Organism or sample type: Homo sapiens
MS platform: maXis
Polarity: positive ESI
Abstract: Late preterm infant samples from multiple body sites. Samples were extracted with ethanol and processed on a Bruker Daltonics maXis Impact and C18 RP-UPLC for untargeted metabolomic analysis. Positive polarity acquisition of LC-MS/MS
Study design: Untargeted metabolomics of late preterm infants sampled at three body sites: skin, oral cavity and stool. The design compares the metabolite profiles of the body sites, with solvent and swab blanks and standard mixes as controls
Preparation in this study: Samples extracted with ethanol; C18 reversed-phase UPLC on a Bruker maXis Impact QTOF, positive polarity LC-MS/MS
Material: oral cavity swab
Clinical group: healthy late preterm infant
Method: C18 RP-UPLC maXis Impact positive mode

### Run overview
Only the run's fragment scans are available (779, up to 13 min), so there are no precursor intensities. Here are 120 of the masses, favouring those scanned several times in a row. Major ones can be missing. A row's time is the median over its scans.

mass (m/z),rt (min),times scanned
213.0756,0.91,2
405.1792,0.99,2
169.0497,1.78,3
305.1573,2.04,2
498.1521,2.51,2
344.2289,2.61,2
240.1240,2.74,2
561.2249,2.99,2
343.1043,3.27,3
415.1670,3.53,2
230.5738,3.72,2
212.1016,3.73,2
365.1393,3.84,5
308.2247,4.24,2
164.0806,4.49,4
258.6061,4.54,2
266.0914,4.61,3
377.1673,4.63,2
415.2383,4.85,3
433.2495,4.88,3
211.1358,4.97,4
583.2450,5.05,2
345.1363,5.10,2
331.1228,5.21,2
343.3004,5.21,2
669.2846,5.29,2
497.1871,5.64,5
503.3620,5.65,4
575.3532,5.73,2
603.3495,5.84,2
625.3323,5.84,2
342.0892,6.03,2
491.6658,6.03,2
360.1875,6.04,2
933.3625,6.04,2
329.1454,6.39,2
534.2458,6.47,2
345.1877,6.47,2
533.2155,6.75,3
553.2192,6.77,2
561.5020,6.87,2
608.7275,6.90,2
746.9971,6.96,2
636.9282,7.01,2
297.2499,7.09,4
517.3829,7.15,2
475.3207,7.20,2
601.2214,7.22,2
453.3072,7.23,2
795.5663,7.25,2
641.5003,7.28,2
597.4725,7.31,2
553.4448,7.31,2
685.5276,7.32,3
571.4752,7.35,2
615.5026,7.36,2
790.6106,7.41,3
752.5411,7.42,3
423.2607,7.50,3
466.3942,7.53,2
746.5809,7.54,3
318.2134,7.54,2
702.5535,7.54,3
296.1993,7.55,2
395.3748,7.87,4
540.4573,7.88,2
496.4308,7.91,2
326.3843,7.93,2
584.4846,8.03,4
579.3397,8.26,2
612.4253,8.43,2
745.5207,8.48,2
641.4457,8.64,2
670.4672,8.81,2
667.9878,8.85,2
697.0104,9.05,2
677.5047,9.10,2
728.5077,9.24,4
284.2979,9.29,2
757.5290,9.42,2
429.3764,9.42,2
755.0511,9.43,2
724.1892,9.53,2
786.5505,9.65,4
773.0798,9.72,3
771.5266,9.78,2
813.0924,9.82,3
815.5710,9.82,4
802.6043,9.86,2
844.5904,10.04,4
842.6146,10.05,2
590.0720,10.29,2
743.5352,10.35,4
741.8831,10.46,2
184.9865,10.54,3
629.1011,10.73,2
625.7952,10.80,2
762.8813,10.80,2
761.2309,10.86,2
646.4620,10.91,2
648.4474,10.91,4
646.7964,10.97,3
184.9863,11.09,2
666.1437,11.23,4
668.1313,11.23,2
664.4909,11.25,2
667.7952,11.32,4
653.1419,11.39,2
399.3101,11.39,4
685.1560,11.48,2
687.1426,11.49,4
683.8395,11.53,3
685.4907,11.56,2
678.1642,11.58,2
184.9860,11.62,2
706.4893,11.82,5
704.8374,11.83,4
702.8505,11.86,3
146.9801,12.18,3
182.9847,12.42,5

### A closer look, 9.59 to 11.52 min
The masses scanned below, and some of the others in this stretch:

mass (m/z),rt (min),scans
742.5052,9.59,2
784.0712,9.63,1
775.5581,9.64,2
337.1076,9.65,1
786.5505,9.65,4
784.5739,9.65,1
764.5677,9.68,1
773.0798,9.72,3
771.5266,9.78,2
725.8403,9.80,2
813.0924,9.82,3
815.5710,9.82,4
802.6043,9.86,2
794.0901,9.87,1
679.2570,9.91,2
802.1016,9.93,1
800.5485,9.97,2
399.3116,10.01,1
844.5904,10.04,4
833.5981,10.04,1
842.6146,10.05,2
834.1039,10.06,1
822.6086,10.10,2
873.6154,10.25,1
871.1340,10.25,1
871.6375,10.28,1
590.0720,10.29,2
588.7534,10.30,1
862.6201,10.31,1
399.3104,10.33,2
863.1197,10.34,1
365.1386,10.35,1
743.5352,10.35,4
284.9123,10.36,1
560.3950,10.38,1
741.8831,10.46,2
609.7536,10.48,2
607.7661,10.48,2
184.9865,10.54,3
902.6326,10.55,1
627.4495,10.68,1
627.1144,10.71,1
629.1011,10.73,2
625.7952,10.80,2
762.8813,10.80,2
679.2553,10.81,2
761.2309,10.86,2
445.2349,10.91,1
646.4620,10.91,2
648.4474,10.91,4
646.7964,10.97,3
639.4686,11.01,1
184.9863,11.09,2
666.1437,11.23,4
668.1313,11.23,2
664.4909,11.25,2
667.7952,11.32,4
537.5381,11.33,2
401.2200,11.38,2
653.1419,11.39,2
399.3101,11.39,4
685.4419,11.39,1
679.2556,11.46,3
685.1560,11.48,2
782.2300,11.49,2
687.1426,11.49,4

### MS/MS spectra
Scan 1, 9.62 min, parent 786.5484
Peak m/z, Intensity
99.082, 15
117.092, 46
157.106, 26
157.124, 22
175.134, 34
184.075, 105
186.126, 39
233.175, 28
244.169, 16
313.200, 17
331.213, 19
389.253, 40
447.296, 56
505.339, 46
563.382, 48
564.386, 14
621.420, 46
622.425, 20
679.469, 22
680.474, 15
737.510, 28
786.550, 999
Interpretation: Ion formula probably C44H78NNaO7P+. This ion alone may not settle the call.
Peak assignments:
  99.082 C6H11O+
  117.092 C6H13O2+
  157.124 C9H17O2+
  175.134 C9H19O3+
  233.175 C12H25O4+
  786.550 C44H78NNaO7P+ precursor

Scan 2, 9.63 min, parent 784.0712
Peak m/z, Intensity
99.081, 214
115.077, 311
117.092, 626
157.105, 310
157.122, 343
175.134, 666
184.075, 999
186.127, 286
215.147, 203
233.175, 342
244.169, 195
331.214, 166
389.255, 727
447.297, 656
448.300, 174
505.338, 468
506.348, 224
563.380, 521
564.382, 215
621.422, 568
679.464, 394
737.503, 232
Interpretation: Small ions: 115.077 C6H11O2+.

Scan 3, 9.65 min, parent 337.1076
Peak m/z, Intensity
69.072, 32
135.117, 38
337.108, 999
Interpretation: Ion formula probably C18H18NaO5+. A better scan would help confirm this.
Peak assignments:
  135.117 C10H15+
  337.108 C18H18NaO5+ precursor

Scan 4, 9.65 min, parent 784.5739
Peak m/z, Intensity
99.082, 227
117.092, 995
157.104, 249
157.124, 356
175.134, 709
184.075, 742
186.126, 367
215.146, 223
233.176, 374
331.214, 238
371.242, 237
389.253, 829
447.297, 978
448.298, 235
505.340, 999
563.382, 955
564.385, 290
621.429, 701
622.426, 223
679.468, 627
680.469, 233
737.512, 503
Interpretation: Ion formula probably C44H83NO6PS+. A better scan would help confirm this.
Peak assignments:
  99.082 C6H11O+
  117.092 C6H13O2+
  157.104 C9H17S+
  157.124 C9H17O2+
  175.134 C9H19O3+
  389.253 C24H37O2S+
  447.297 C27H43O3S+

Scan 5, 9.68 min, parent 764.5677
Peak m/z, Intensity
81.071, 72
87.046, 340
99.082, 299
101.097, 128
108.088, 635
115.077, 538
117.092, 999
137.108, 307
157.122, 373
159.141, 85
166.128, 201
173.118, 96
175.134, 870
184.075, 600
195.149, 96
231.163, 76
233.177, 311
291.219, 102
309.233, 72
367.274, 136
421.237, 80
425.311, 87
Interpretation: A weak lead: PC O-36:6, C44H78NO7P, [M+H]+. A better scan would help confirm this.
Peak assignments:
  81.071 C6H9+
  99.082 C6H11O+
  101.097 C6H13O+
  115.077 C6H11O2+
  117.092 C6H13O2+
  157.122 C9H17O2+
  173.118 C9H17O3+
  175.134 C9H19O3+
  233.177 C12H25O4+
  421.237 C20H38O7P+

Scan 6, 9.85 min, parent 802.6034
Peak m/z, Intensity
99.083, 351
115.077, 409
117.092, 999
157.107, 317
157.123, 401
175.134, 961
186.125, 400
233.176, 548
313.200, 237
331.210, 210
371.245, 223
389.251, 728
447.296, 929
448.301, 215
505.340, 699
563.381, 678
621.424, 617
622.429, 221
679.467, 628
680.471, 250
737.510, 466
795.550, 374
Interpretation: No confident match or formula.

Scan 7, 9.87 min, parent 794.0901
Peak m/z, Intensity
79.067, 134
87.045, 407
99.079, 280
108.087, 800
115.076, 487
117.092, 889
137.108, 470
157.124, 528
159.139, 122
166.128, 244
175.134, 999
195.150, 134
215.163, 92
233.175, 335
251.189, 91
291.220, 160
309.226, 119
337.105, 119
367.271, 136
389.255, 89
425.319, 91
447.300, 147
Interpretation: Small ions: 137.108 C8H13N2+, 87.045 C4H7O2+.

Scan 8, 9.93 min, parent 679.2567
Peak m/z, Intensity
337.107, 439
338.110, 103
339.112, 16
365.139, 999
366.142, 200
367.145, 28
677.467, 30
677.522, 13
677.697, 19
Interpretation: Formula candidates: C31H44NaO15+, score 0.10.

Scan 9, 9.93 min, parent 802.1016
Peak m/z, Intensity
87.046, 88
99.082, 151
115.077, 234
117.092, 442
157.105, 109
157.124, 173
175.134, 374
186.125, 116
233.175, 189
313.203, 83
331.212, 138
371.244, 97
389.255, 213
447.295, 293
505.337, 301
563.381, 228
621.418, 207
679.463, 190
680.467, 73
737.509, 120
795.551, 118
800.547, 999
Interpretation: Small ions: 99.082 C6H11O+, 87.046 C4H7O2+.

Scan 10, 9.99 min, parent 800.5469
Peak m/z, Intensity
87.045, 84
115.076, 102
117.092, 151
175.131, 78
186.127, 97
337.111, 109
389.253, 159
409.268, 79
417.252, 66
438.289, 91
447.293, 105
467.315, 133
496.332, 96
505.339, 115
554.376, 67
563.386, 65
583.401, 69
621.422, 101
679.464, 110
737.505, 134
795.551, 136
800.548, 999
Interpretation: Small ions: 87.045 C4H7O2+.

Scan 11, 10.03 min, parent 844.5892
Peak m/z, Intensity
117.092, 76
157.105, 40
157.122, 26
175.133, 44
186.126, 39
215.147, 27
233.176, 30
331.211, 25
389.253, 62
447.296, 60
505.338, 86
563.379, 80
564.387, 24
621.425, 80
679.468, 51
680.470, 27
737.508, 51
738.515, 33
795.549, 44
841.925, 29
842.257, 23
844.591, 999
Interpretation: Not annotated.

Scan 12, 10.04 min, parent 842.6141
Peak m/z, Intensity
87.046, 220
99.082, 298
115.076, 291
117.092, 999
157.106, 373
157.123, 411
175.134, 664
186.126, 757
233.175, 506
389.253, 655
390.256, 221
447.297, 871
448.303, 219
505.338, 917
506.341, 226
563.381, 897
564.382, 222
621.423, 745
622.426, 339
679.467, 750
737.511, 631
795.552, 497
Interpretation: Small ions: 99.082 C6H11O+, 87.046 C4H7O2+.

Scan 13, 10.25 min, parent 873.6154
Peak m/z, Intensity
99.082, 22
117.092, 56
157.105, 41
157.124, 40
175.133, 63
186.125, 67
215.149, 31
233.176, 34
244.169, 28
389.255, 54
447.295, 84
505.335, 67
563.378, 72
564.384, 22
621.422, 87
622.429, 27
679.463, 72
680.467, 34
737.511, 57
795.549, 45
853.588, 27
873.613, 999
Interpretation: Small ions: 99.082 C6H11O+.

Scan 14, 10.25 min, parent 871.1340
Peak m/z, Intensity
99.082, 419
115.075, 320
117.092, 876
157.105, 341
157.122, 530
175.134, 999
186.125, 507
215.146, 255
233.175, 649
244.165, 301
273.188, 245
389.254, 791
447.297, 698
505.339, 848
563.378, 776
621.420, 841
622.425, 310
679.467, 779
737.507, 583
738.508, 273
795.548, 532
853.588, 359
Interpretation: Unknown.

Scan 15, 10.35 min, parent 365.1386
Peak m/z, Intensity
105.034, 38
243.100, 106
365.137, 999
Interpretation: Ion formula probably C20H22NaO5+.
Ranked candidates for C20H22O5 [M+Na]+:
  Di(propylene glycol) dibenzoate, CC(COCC(C)OC(=O)c1ccccc1)OC(=O)c1ccccc1, p=0.29
  2-(2-benzoyloxypropoxy)propyl benzoate, CC(COC(=O)c1ccccc1)OCC(C)OC(=O)c1ccccc1, p=0.09
  3-(3-benzoyloxypropoxy)propyl benzoate, O=C(OCCCOCCCOC(=O)c1ccccc1)c1ccccc1, p=0.06
  [2-(benzoyloxymethyl)-2-(hydroxymethyl)butyl] benzoate, CCC(CO)(COC(=O)c1ccccc1)COC(=O)c1ccccc1, p=0.05
  not listed, p=0.51
Peak assignments:
  105.034 C7H5O+
  365.137 C20H22NaO5+ precursor

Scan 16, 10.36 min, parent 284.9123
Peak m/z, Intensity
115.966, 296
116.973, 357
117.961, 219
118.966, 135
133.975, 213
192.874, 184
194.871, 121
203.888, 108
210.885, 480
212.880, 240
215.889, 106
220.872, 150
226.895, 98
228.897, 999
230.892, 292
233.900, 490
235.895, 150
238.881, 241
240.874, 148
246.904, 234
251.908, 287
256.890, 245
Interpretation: Likely inorganic or metal-containing ion.

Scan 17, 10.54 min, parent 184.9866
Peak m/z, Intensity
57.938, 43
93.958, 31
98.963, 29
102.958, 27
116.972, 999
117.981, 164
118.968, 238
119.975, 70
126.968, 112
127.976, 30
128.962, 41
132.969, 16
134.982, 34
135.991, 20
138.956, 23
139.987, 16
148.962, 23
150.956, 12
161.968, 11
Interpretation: Likely inorganic or metal-containing ion.

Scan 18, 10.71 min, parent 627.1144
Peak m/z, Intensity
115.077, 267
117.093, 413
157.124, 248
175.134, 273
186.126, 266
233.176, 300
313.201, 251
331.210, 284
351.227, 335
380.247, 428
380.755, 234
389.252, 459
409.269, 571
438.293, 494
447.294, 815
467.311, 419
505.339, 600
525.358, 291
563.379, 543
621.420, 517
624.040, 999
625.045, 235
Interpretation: Small ions: 117.093 C6H13O2+, 115.077 C6H11O2+.

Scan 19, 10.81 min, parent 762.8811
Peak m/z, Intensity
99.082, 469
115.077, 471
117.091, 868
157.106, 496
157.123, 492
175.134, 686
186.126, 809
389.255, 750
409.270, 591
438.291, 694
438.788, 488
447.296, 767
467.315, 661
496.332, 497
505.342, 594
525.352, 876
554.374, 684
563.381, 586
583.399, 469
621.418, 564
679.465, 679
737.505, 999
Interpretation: Small ions: 99.082 C6H11O+.

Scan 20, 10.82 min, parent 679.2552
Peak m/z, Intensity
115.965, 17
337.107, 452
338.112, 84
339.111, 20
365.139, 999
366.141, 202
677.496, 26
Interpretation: Formula candidates: C40H39O10+, score 0.22.

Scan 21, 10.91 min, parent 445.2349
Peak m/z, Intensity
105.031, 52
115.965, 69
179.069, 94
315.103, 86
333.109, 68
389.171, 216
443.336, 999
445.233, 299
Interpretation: Ion formula probably C20H39NaO7P+. Some main peaks are unassigned, so the spectrum may be mixed.

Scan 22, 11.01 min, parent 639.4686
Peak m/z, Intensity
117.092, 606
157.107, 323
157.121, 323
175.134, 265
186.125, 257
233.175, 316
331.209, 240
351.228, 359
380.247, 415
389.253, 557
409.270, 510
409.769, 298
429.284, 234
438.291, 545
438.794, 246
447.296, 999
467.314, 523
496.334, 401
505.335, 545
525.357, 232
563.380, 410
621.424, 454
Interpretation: No confident match or formula.

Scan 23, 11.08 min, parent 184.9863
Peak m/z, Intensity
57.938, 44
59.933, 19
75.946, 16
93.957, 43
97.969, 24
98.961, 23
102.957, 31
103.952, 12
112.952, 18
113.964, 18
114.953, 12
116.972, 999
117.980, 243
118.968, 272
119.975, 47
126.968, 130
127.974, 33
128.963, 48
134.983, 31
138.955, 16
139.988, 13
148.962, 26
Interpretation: Likely inorganic or metal-containing ion.

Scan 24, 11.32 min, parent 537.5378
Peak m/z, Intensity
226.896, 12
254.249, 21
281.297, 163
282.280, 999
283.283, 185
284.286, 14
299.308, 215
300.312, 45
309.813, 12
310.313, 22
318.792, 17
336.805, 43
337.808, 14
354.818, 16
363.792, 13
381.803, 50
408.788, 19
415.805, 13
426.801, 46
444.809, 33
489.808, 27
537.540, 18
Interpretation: [M+H]+ of C34H68N2O2; a weak lead is N-[2-(hexadecanoylamino)ethyl]hexadecanamide, CCCCCCCCCCCCCCCC(=O)NCCNC(=O)CCCCCCCCCCCCCCC or something close to it. Class: Fatty Acyls.
Peak assignments:
  281.297 C18H37N2+
  282.280 C18H36NO+
  299.308 C18H39N2O+
  537.540 C34H69N2O2+ precursor

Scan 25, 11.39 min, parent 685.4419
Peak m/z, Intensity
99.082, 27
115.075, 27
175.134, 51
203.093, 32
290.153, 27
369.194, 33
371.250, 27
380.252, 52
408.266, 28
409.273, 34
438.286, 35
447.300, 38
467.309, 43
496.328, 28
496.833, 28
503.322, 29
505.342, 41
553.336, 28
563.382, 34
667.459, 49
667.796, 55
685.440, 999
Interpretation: Ion formula probably C42H63NaO4P+. This ion alone may not settle the call.

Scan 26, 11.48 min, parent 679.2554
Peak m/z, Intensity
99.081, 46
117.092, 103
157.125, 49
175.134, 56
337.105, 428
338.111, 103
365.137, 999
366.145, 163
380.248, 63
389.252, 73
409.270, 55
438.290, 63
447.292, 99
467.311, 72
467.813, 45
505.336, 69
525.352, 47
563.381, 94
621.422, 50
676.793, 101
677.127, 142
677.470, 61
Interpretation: Formula candidates: C33H43O15+, score 0.11.

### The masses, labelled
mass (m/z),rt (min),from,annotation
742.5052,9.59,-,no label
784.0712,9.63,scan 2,no label
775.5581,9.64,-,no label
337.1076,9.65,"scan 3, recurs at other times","tentatively C18H18NaO5+ (perhaps background, or a peak's tail)"
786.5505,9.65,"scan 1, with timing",probably [M+Na]+ of the molecule that gives 764.5677 (tentatively PC O-36:6)
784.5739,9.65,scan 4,tentatively C44H83NO6PS+
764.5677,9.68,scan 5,"tentatively PC O-36:6, C44H78NO7P [M+H]+"
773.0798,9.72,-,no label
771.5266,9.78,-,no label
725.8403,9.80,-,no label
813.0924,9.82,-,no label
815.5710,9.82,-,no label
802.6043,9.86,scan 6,no label
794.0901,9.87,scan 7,no label
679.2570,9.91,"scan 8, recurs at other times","no label (perhaps background, or a peak's tail)"
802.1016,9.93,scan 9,no label
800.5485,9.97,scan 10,no label
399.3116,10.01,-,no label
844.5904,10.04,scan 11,no label
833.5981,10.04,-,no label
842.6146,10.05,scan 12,no label
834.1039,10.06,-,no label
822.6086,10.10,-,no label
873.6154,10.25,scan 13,no label
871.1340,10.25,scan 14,no label
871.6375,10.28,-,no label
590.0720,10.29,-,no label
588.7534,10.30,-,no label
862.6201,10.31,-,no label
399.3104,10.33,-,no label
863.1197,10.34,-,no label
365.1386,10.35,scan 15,tentatively C20H22NaO5+
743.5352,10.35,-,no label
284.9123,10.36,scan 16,probably an inorganic or metal-containing ion
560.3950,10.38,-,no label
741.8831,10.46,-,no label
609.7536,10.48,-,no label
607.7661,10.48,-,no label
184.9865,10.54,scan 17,probably an inorganic or metal-containing ion
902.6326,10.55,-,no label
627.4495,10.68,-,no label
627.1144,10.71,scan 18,no label
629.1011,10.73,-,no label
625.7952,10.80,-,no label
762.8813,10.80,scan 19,no label
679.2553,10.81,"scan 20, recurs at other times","no label (perhaps background, or a peak's tail)"
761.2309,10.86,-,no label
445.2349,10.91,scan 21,tentatively C20H39NaO7P+ (the spectrum may be mixed)
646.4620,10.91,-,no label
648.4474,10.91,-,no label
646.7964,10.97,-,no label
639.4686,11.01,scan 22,no label
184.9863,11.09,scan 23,probably an inorganic or metal-containing ion
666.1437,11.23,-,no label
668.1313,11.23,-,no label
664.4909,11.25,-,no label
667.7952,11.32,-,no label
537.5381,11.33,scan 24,"tentatively N-[2-(hexadecanoylamino)ethyl]hexadecanamide or an isomer, C34H68N2O2 [M+H]+, usually a lab contaminant"
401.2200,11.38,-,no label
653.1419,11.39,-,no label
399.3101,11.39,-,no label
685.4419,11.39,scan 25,tentatively C42H63NaO4P+
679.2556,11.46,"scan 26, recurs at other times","no label (perhaps background, or a peak's tail)"
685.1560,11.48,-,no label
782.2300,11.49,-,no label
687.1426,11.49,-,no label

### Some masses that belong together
- At 9.68 min, 2 masses probably come from one molecule, tentatively PC O-36:6 (C44H78NO7P): 764.5677 [M+H]+ and 786.5505 [M+Na]+.